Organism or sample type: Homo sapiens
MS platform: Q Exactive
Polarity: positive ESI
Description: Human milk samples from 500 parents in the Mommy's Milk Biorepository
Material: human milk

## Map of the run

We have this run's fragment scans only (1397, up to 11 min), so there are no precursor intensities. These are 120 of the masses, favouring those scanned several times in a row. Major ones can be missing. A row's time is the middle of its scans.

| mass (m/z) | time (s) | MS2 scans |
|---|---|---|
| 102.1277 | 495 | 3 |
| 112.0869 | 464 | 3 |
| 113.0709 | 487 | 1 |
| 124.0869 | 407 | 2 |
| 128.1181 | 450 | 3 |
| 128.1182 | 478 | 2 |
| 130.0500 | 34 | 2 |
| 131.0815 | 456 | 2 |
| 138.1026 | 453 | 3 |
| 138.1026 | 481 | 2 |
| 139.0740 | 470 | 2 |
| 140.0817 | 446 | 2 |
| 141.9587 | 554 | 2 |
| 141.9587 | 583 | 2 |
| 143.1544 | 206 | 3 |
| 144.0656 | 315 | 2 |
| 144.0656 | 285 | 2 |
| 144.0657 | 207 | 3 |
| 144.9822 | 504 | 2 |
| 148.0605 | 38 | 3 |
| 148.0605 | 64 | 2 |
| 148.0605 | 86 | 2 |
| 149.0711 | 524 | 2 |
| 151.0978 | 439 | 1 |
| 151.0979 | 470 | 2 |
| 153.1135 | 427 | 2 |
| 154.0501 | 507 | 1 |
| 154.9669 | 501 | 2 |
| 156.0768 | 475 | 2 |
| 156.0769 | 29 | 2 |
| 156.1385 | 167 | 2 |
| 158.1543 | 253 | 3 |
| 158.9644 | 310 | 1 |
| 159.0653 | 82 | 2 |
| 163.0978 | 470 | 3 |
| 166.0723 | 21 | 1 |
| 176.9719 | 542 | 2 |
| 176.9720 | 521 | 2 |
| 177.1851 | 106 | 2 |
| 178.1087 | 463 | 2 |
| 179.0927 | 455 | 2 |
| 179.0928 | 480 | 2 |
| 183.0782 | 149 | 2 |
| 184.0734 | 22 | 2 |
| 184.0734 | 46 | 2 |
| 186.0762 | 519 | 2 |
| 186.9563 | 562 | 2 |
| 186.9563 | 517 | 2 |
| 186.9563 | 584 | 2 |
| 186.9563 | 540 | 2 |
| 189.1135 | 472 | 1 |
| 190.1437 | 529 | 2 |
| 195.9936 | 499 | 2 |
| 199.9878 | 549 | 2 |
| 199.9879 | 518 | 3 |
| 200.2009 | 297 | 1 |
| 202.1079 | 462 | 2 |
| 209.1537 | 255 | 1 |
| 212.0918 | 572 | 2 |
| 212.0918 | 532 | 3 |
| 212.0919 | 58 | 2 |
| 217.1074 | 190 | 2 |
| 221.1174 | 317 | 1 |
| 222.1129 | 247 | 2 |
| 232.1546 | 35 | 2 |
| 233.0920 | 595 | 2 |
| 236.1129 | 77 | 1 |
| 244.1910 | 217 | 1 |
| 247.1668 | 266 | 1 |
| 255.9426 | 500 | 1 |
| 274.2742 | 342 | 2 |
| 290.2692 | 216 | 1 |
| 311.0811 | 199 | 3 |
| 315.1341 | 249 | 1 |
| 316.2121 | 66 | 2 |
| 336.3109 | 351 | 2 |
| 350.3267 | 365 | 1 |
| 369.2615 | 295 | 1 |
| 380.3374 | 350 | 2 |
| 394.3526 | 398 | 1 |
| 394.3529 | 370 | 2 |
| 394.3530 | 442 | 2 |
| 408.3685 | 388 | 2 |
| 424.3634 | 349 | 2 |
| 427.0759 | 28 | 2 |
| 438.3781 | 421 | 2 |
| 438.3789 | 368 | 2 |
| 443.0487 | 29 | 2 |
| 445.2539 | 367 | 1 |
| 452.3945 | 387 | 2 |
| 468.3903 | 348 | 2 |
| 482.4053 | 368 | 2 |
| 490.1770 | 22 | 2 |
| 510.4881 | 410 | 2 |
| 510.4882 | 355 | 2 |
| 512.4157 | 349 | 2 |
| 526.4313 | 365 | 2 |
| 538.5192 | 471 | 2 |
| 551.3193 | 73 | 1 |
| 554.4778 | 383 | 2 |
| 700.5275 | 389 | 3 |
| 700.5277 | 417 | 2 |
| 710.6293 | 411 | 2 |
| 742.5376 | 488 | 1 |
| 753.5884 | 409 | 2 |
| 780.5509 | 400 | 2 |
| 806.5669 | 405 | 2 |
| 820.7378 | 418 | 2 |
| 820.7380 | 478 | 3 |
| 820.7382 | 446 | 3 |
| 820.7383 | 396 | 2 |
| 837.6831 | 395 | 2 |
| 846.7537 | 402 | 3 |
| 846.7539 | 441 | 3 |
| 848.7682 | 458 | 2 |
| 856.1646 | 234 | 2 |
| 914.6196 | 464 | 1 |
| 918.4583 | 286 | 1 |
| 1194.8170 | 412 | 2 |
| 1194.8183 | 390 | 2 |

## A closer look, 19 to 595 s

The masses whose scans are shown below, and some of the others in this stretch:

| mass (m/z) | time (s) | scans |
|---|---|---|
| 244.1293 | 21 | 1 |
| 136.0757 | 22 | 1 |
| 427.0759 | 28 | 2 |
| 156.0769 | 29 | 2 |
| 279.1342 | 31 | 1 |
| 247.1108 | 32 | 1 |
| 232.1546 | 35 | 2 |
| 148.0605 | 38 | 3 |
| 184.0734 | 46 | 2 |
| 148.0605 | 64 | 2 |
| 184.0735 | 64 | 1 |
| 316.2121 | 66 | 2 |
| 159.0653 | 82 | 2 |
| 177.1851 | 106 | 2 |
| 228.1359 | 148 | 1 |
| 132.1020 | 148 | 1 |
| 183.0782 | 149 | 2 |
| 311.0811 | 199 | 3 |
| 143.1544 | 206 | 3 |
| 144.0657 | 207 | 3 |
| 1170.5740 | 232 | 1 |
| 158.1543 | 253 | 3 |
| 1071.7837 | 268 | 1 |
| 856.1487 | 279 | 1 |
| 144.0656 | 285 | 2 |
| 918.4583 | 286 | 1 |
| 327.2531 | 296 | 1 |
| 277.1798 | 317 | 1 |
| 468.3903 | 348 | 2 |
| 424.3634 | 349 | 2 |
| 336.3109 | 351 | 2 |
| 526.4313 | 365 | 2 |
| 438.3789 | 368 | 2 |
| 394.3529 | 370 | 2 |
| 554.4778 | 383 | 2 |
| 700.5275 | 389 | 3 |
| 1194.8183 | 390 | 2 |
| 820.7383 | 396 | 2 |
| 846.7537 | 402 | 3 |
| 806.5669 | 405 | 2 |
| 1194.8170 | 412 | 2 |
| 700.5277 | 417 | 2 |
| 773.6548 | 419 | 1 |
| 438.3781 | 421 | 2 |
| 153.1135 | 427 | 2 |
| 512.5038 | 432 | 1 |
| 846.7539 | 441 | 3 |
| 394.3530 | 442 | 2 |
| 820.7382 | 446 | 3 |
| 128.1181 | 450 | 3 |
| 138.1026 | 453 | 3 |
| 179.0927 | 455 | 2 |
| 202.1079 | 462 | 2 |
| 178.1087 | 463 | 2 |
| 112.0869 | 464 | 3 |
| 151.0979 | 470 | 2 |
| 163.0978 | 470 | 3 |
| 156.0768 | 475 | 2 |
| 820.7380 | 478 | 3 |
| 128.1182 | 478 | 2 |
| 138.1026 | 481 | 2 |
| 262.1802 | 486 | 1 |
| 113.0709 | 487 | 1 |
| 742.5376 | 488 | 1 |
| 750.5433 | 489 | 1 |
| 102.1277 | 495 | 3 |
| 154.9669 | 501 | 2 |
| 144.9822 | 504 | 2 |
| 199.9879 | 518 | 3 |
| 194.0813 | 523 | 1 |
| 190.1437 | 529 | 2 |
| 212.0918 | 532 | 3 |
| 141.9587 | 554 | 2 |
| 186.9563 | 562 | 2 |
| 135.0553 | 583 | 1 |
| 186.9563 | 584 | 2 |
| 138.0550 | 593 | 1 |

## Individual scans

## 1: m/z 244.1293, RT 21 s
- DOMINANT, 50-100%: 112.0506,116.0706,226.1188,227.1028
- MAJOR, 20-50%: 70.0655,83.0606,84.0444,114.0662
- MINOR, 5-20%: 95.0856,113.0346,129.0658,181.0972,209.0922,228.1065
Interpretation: Tentatively glutaminylproline, NC(=O)CCC(N)C(=O)N1CCCC1C(=O)O or a related isomer (C10H17N3O4, [M+H]+).
Peaks:
70.0655: C4H8N+
83.0606: C4H7N2+
84.0444: C4H6NO+
95.0856: C7H11+
112.0506: C4H6N3O+
113.0346: C4H5N2O2+
114.0662: C4H8N3O+
116.0706: C5H10NO2+
129.0658: C5H9N2O2+
181.0972: C9H13N2O2+ (CH5NO2 lost)
209.0922: C10H13N2O3+ (H2O + NH3 lost)
226.1188: C10H16N3O3+ (H2O lost)
227.1028: C10H15N2O4+ (NH3 lost)

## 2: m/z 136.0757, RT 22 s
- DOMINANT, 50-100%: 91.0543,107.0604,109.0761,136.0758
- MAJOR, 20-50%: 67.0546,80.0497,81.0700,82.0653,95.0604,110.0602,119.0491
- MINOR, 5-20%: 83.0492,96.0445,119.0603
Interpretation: Ion formula C8H10NO+; adduct and structure open.
Peaks:
67.0546: C5H7+ (C3H3NO lost)
80.0497: C5H6N+ (C3H4O lost)
81.0700: C6H9+ (C2HNO lost)
82.0653: C5H8N+ (C3H2O lost)
83.0492: C5H7O+ (C3H3N lost)
91.0543: C7H7+ (CH3NO lost)
96.0445: C5H6NO+ (C3H4 lost)
110.0602: C6H8NO+ (C2H2 lost)
119.0491: C8H7O+ (NH3 lost)
136.0758: C8H10NO+ (precursor)

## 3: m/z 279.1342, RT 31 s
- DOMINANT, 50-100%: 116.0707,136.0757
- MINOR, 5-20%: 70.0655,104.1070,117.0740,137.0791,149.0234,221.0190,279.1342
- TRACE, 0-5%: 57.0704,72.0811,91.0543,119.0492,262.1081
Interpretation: Level 2: tyrosyl-proline | C14H18N2O4 | [M+H]+ | Oc1ccc(CC(N)C(=O)N2CCCC2C(=O)O)cc1.
Peaks:
70.0655: C4H8N+ pyrrolinium (proline/pyrrolidine immonium)
72.0811: C4H10N+
91.0543: C7H7+ benzyl/tropylium
116.0707: C5H10NO2+ from *N1CCCC1C(=O)O
119.0492: C8H7O+
136.0757: C8H10NO+ tyrosine immonium
149.0234: C8H5O3+
262.1081: C14H16NO4+ (NH3 lost)
279.1342: C14H19N2O4+ (precursor)

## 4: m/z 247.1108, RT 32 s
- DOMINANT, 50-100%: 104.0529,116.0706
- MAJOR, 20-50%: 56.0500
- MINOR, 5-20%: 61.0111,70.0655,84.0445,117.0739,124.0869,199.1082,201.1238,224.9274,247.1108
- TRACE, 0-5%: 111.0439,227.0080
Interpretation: [M+H]+ of C10H18N2O3S; probably Methionylproline, CSCCC(N)C(=O)N1CCCC1C(=O)O or a near isomer. Class: Carboxylic acids and derivatives.
Peaks:
56.0500: C3H6N+
61.0111: C2H5S+
70.0655: C4H8N+
84.0445: C4H6NO+
104.0529: C4H10NS+
111.0439: C6H7O2+
116.0706: C5H10NO2+
199.1082: C9H15N2O3+ (CH4S lost)
201.1238: C9H17N2O3+ (CH2S lost)
247.1108: C10H19N2O3S+ (precursor)

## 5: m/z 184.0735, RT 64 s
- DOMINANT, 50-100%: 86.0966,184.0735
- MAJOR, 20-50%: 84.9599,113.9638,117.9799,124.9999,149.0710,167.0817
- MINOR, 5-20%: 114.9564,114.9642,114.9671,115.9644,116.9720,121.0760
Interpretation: Ion formula C5H15NO4P+; adduct and structure open. Some main peaks are unassigned, so the spectrum may be mixed.

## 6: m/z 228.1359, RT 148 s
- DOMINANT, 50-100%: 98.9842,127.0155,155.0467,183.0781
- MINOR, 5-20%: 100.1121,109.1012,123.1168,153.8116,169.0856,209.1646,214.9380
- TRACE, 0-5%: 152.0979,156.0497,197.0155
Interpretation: Ion C8H23NO4P+, likely [M+NH4]+ of C8H19O4P; structure open. Class: Organic phosphoric acids and derivatives.
Peaks:
98.9842: H4O4P+
109.1012: C8H13+
127.0155: C2H8O4P+
155.0467: C4H12O4P+ (C4H11N lost)
183.0781: C6H16O4P+ (C2H7N lost)
Possible structures for C8H19O4P [M+NH4]+ (probability):
0.40 butyl diethyl phosphate, CCCCOP(=O)(OCC)OCC
0.03 diethyl 2-methylpropyl phosphate, CCOP(=O)(OCC)OCC(C)C
0.57 other

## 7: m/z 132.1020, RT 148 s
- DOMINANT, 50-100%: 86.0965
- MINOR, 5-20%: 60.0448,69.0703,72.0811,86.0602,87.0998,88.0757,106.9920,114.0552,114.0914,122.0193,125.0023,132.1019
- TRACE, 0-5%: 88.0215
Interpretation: Ion C6H14NO2+, likely [M+H]+ of C6H13NO2; structure open.
Peaks:
60.0448: C2H6NO+ (C4H8O lost)
69.0703: C5H9+ (CH5NO2 lost)
72.0811: C4H10N+ (C2H4O2 lost)
86.0602: C4H8NO+ (C2H6O lost)
86.0965: C5H12N+ (CH2O2 lost)
88.0757: C4H10NO+ (C2H4O lost)
114.0914: C6H12NO+ (H2O lost)
132.1019: C6H14NO2+ (precursor)
Possible structures for C6H13NO2 [M+H]+ (probability):
0.28 Leucine, CC(C)CC(N)C(=O)O
0.10 Isoleucine, CCC(C)C(N)C(=O)O
0.62 other

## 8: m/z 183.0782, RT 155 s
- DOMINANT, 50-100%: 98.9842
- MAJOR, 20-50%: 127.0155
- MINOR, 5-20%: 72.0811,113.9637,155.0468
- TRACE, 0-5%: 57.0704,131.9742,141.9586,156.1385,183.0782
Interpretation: C6H15O4P, seen as [M+H]+; assigned to Triethyl phosphate, CCOP(=O)(OCC)OCC.
Peaks:
98.9842: H4O4P+ (C6H12 lost)
127.0155: C2H8O4P+ (C4H8 lost)
155.0468: C4H12O4P+ (C2H4 lost)
183.0782: C6H16O4P+ (precursor)
Possible structures for C6H15O4P [M+H]+ (probability):
0.97 Triethyl phosphate, CCOP(=O)(OCC)OCC
0.03 other

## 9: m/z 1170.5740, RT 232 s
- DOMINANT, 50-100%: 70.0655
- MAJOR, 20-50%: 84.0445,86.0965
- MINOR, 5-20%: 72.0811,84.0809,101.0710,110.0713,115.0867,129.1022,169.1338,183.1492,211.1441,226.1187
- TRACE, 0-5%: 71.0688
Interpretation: Fragments with one fitting formula: 169.1338 C9H17N2O+, 129.1022 C6H13N2O+, 115.0867 C5H11N2O+, 110.0713 C5H8N3+, 101.0710 C4H9N2O+, 86.0965 C5H12N+, 84.0809 C5H10N+, 84.0445 C4H6NO+, 72.0811 C4H10N+, 70.0655 C4H8N+.

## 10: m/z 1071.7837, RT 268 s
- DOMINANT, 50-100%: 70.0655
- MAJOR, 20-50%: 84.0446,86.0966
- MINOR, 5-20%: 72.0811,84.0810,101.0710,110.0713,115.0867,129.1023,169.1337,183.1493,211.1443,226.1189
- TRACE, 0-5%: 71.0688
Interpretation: Fragments with one fitting formula: 169.1337 C9H17N2O+, 129.1023 C6H13N2O+, 115.0867 C5H11N2O+, 110.0713 C5H8N3+, 101.0710 C4H9N2O+, 86.0966 C5H12N+, 84.0810 C5H10N+, 84.0446 C4H6NO+, 72.0811 C4H10N+, 70.0655 C4H8N+.

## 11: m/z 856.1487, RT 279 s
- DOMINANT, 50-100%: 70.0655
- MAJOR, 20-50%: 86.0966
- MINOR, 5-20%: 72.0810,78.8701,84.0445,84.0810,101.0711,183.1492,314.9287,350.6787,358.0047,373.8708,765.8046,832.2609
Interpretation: Fragments with one fitting formula: 101.0711 C4H9N2O+, 86.0966 C5H12N+, 84.0810 C5H10N+, 84.0445 C4H6NO+, 72.0810 C4H10N+, 70.0655 C4H8N+.

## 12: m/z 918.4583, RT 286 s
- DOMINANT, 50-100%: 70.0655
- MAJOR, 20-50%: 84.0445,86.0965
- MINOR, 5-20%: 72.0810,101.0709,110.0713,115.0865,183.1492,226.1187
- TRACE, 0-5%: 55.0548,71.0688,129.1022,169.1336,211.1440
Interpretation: Fragments with one fitting formula: 115.0865 C5H11N2O+, 110.0713 C5H8N3+, 101.0709 C4H9N2O+, 86.0965 C5H12N+, 84.0445 C4H6NO+, 72.0810 C4H10N+, 70.0655 C4H8N+.

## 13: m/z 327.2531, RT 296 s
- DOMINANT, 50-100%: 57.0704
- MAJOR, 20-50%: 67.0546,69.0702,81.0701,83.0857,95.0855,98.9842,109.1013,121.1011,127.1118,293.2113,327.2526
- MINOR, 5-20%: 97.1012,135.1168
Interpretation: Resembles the [M+H-H2O]+ spectrum of MG 16:1 (m/z 311.2581); the precursor differs by +O. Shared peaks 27, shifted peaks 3. That gives C19H35O4+. Treat the relationship as a lead only.
Peaks:
57.0704: C4H9+
67.0546: C5H7+
69.0702: C5H9+
81.0701: C6H9+
83.0857: C6H11+
95.0855: C7H11+
97.1012: C7H13+
109.1013: C8H13+
121.1011: C9H13+
127.1118: C8H15O+
135.1168: C10H15+
327.2526: C19H35O4+ (precursor)

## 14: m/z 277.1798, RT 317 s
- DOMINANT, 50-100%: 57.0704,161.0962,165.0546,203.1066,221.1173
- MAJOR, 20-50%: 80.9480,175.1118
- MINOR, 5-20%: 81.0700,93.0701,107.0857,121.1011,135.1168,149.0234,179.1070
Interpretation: Ion formula C17H25O3+; adduct and structure open.
Peaks:
57.0704: C4H9+
81.0700: C6H9+
93.0701: C7H9+
107.0857: C8H11+
121.1011: C9H13+
135.1168: C10H15+
149.0234: C8H5O3+
161.0962: C11H13O+
165.0546: C9H9O3+
175.1118: C12H15O+
179.1070: C11H15O2+ (C6H10O lost)
203.1066: C13H15O2+ (C4H10O lost)
221.1173: C13H17O3+ (C4H8 lost)

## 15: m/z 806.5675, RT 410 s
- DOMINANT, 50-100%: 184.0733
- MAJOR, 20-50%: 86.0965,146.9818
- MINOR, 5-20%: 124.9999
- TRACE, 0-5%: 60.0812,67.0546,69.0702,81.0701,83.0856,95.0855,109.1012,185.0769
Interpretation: Lipid PC 38:6 (C46H80NO8P, [M+H]+); chains and positions are not fixed.
Peaks:
86.0965: C5H12N+
124.9999: C2H6O4P+
184.0733: C5H15NO4P+

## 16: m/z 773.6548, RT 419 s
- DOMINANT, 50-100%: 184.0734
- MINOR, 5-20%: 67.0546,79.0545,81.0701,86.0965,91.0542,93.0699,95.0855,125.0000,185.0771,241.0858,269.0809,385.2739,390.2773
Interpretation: Lipid: SM 39:1;O2 (C44H89N2O6P, [M+H]+).
Peaks:
67.0546: C5H7+
79.0545: C6H7+
81.0701: C6H9+
86.0965: C5H12N+
91.0542: C7H7+
93.0699: C7H9+
95.0855: C7H11+
125.0000: C2H6O4P+
184.0734: C5H15NO4P+
385.2739: C25H37O3+
390.2773: C20H41NO4P+

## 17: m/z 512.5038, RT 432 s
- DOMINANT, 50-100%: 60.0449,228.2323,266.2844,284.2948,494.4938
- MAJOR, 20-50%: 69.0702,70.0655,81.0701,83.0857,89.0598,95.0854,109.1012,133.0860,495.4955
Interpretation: Ion C32H66NO3+, likely [M+H]+ of C32H65NO3; structure open.
Peaks:
60.0449: C2H6NO+
69.0702: C5H9+
70.0655: C4H8N+
81.0701: C6H9+
83.0857: C6H11+
95.0854: C7H11+
109.1012: C8H13+
228.2323: C14H30NO+
266.2844: C18H36N+
284.2948: C18H38NO+
494.4938: C32H64NO2+ (H2O lost)

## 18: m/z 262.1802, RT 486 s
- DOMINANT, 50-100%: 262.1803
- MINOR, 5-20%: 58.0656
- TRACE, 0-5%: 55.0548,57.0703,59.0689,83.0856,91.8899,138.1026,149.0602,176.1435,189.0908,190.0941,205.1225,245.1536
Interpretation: Ion formula C16H24NO2+; adduct and structure open.
Peaks:
55.0548: C4H7+
57.0703: C4H9+
58.0656: C3H8N+
83.0856: C6H11+
149.0602: C9H9O2+
176.1435: C12H18N+ (C4H6O2 lost)
189.0908: C12H13O2+ (C4H11N lost)
205.1225: C13H17O2+ (C3H7N lost)
245.1536: C16H21O2+ (NH3 lost)
262.1803: C16H24NO2+ (precursor)

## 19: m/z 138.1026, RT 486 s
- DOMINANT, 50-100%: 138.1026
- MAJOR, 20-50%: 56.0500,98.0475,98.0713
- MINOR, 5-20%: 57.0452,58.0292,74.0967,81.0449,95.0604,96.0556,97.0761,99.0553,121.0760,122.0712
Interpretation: Ion formula C7H12N3+; adduct and structure open.
Peaks:
56.0500: C3H6N+ (C4H6N2 lost)
57.0452: C2H5N2+ (C5H7N lost)
81.0449: C4H5N2+ (C3H7N lost)
95.0604: C5H7N2+ (C2H5N lost)
96.0556: C4H6N3+ (C3H6 lost)
97.0761: C5H9N2+ (C2H3N lost)
98.0713: C4H8N3+ (C3H4 lost)
121.0760: C7H9N2+ (NH3 lost)
122.0712: C6H8N3+ (CH4 lost)
138.1026: C7H12N3+ (precursor)

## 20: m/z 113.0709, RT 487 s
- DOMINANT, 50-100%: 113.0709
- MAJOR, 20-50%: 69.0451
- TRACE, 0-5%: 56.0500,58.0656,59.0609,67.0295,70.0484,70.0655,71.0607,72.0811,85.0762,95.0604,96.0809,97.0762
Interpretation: Ion formula C5H9N2O+; adduct and structure open.
Peaks:
58.0656: C3H8N+ (C2HNO lost)
69.0451: C3H5N2+ (C2H4O lost)
70.0655: C4H8N+ (HNCO lost)
71.0607: C3H7N2+ (C2H2O lost)
113.0709: C5H9N2O+ (precursor)

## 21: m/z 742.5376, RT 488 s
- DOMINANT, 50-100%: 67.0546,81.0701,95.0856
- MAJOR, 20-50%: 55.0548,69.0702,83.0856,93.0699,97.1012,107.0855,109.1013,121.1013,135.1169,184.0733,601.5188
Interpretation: Ion formula C41H77NO8P+; adduct and structure open.
Peaks:
55.0548: C4H7+
67.0546: C5H7+
69.0702: C5H9+
81.0701: C6H9+
83.0856: C6H11+
93.0699: C7H9+
95.0856: C7H11+
97.1012: C7H13+
107.0855: C8H11+
109.1013: C8H13+
121.1013: C9H13+
135.1169: C10H15+
184.0733: C5H15NO4P+
601.5188: C39H69O4+

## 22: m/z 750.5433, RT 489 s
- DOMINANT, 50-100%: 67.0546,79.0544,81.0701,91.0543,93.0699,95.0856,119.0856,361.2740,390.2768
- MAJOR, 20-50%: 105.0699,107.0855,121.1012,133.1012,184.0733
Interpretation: Ion formula C43H77NO7P+; adduct and structure open.
Peaks:
67.0546: C5H7+
79.0544: C6H7+
81.0701: C6H9+
91.0543: C7H7+
93.0699: C7H9+
95.0856: C7H11+
105.0699: C8H9+
107.0855: C8H11+
119.0856: C9H11+
121.1012: C9H13+
133.1012: C10H13+
184.0733: C5H15NO4P+
361.2740: C23H37O3+
390.2768: C20H41NO4P+

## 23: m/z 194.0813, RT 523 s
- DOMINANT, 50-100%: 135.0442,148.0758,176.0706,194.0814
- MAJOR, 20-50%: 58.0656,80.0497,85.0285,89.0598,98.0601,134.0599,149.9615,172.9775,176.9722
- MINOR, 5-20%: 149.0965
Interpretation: Ion formula C10H12NO3+; adduct and structure open.
Peaks:
58.0656: C3H8N+
80.0497: C5H6N+
85.0285: C4H5O2+
89.0598: C4H9O2+
98.0601: C5H8NO+ (C5H4O2 lost)
134.0599: C8H8NO+ (C2H4O2 lost)
135.0442: C8H7O2+ (C2H5NO lost)
148.0758: C9H10NO+ (CH2O2 lost)
176.0706: C10H10NO2+ (H2O lost)
194.0814: C10H12NO3+ (precursor)

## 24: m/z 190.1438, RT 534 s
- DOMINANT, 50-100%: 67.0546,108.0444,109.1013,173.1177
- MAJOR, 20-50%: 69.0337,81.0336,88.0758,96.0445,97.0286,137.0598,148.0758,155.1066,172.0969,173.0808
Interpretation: Ion formula C9H20NO3+; adduct and structure open.
Peaks:
67.0546: C5H7+
69.0337: C4H5O+
81.0336: C5H5O+
97.0286: C5H5O2+
109.1013: C8H13+
155.1066: C9H15O2+ (H2O + NH3 lost)
173.1177: C9H17O3+ (NH3 lost)

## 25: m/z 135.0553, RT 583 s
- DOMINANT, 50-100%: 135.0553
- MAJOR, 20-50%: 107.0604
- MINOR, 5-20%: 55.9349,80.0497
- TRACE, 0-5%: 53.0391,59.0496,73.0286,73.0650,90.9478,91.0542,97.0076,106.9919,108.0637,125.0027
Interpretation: Ion formula C7H7N2O+; adduct and structure open.
Peaks:
53.0391: C4H5+ (C3H2N2O lost)
80.0497: C5H6N+ (C2HNO lost)
107.0604: C6H7N2+ (CO lost)
135.0553: C7H7N2O+ (precursor)

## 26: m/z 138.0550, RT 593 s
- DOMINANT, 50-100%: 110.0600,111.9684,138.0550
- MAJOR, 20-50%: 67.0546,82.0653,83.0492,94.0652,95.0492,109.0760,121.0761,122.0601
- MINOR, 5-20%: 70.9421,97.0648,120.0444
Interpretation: Ion formula C7H8NO2+; adduct and structure open.
Peaks:
67.0546: C5H7+ (C2HNO2 lost)
82.0653: C5H8N+ (C2O2 lost)
83.0492: C5H7O+ (C2HNO lost)
94.0652: C6H8N+ (CO2 lost)
95.0492: C6H7O+ (HNCO lost)
110.0600: C6H8NO+ (CO lost)
120.0444: C7H6NO+ (H2O lost)
138.0550: C7H8NO2+ (precursor)

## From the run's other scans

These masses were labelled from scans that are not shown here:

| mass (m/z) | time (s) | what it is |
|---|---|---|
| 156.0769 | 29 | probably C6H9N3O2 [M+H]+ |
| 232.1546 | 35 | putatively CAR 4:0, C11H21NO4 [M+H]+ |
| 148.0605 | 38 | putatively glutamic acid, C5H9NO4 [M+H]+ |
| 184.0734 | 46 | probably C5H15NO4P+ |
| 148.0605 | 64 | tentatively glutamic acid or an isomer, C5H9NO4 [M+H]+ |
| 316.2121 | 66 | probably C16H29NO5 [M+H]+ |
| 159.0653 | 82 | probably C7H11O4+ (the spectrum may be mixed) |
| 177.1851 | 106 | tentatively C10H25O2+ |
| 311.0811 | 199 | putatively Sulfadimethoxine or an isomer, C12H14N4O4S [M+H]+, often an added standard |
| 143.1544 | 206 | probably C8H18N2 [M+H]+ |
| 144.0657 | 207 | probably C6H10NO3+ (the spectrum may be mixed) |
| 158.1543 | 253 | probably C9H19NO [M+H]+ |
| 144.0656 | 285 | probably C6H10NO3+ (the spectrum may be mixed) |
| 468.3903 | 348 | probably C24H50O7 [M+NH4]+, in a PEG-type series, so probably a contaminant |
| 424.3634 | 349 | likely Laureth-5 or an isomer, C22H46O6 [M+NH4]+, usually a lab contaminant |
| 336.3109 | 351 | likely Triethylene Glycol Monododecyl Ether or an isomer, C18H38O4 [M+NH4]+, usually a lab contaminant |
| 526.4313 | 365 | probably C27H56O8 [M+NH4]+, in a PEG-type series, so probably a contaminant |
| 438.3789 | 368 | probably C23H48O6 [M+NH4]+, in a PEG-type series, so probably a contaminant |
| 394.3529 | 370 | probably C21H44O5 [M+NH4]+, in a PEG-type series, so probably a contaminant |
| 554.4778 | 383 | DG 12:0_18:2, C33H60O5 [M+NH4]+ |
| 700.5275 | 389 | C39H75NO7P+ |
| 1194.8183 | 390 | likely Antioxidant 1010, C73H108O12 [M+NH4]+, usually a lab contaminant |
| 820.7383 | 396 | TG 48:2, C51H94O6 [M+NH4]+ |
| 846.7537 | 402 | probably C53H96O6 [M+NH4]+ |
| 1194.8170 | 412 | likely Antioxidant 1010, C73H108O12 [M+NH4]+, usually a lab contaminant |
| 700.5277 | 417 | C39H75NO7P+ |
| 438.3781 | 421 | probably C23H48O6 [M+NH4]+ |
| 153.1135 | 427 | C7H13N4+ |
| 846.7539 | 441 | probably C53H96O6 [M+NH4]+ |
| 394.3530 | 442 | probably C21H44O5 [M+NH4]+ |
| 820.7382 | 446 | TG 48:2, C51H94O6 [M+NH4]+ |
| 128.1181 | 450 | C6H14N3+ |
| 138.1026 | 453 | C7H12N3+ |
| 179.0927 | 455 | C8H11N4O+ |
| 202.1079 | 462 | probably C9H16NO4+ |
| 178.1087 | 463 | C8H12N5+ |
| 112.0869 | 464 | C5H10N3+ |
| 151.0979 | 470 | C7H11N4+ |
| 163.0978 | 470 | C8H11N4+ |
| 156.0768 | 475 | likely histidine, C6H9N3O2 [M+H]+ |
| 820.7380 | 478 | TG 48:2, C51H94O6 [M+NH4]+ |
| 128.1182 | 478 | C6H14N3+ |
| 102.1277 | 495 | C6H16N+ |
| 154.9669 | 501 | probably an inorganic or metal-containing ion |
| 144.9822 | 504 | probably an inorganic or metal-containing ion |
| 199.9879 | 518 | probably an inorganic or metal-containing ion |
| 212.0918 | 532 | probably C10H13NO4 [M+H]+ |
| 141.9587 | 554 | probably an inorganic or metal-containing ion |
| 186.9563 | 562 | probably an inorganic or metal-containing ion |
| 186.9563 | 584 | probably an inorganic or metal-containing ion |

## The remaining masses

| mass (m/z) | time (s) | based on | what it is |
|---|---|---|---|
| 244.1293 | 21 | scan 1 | tentatively glutaminylproline or an isomer, C10H17N3O4 [M+H]+ |
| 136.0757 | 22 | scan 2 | C8H10NO+ |
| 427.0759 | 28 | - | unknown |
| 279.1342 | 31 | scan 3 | putatively tyrosyl-proline, C14H18N2O4 [M+H]+ |
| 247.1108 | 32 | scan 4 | likely Methionylproline or an isomer, C10H18N2O3S [M+H]+ |
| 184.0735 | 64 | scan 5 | probably C5H15NO4P+ (the spectrum may be mixed) |
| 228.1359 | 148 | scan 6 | probably C8H19O4P [M+NH4]+ |
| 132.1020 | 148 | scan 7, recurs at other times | probably C6H13NO2 [M+H]+ (perhaps background, or a peak's tail) |
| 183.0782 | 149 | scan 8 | Triethyl phosphate, C6H15O4P [M+H]+, usually a lab contaminant |
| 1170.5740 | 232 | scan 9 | unknown |
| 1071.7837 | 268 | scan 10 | unknown |
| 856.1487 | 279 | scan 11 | unknown |
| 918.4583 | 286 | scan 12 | unknown |
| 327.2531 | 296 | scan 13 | C19H35O4+ |
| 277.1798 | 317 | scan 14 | C17H25O3+ |
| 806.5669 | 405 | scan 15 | PC 38:6, C46H80NO8P [M+H]+ |
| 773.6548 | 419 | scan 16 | SM 39:1;O2, C44H89N2O6P [M+H]+ |
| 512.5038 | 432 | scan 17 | probably C32H65NO3 [M+H]+ |
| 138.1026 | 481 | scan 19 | C7H12N3+ |
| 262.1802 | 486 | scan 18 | C16H24NO2+ |
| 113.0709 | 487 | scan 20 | C5H9N2O+ |
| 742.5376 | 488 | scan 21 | C41H77NO8P+ |
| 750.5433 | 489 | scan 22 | C43H77NO7P+ |
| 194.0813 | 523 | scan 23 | C10H12NO3+ |
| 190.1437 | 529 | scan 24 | C9H20NO3+ |
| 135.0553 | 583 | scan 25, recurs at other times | C7H7N2O+ (perhaps background, or a peak's tail) |
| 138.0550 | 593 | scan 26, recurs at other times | C7H8NO2+ (perhaps background, or a peak's tail) |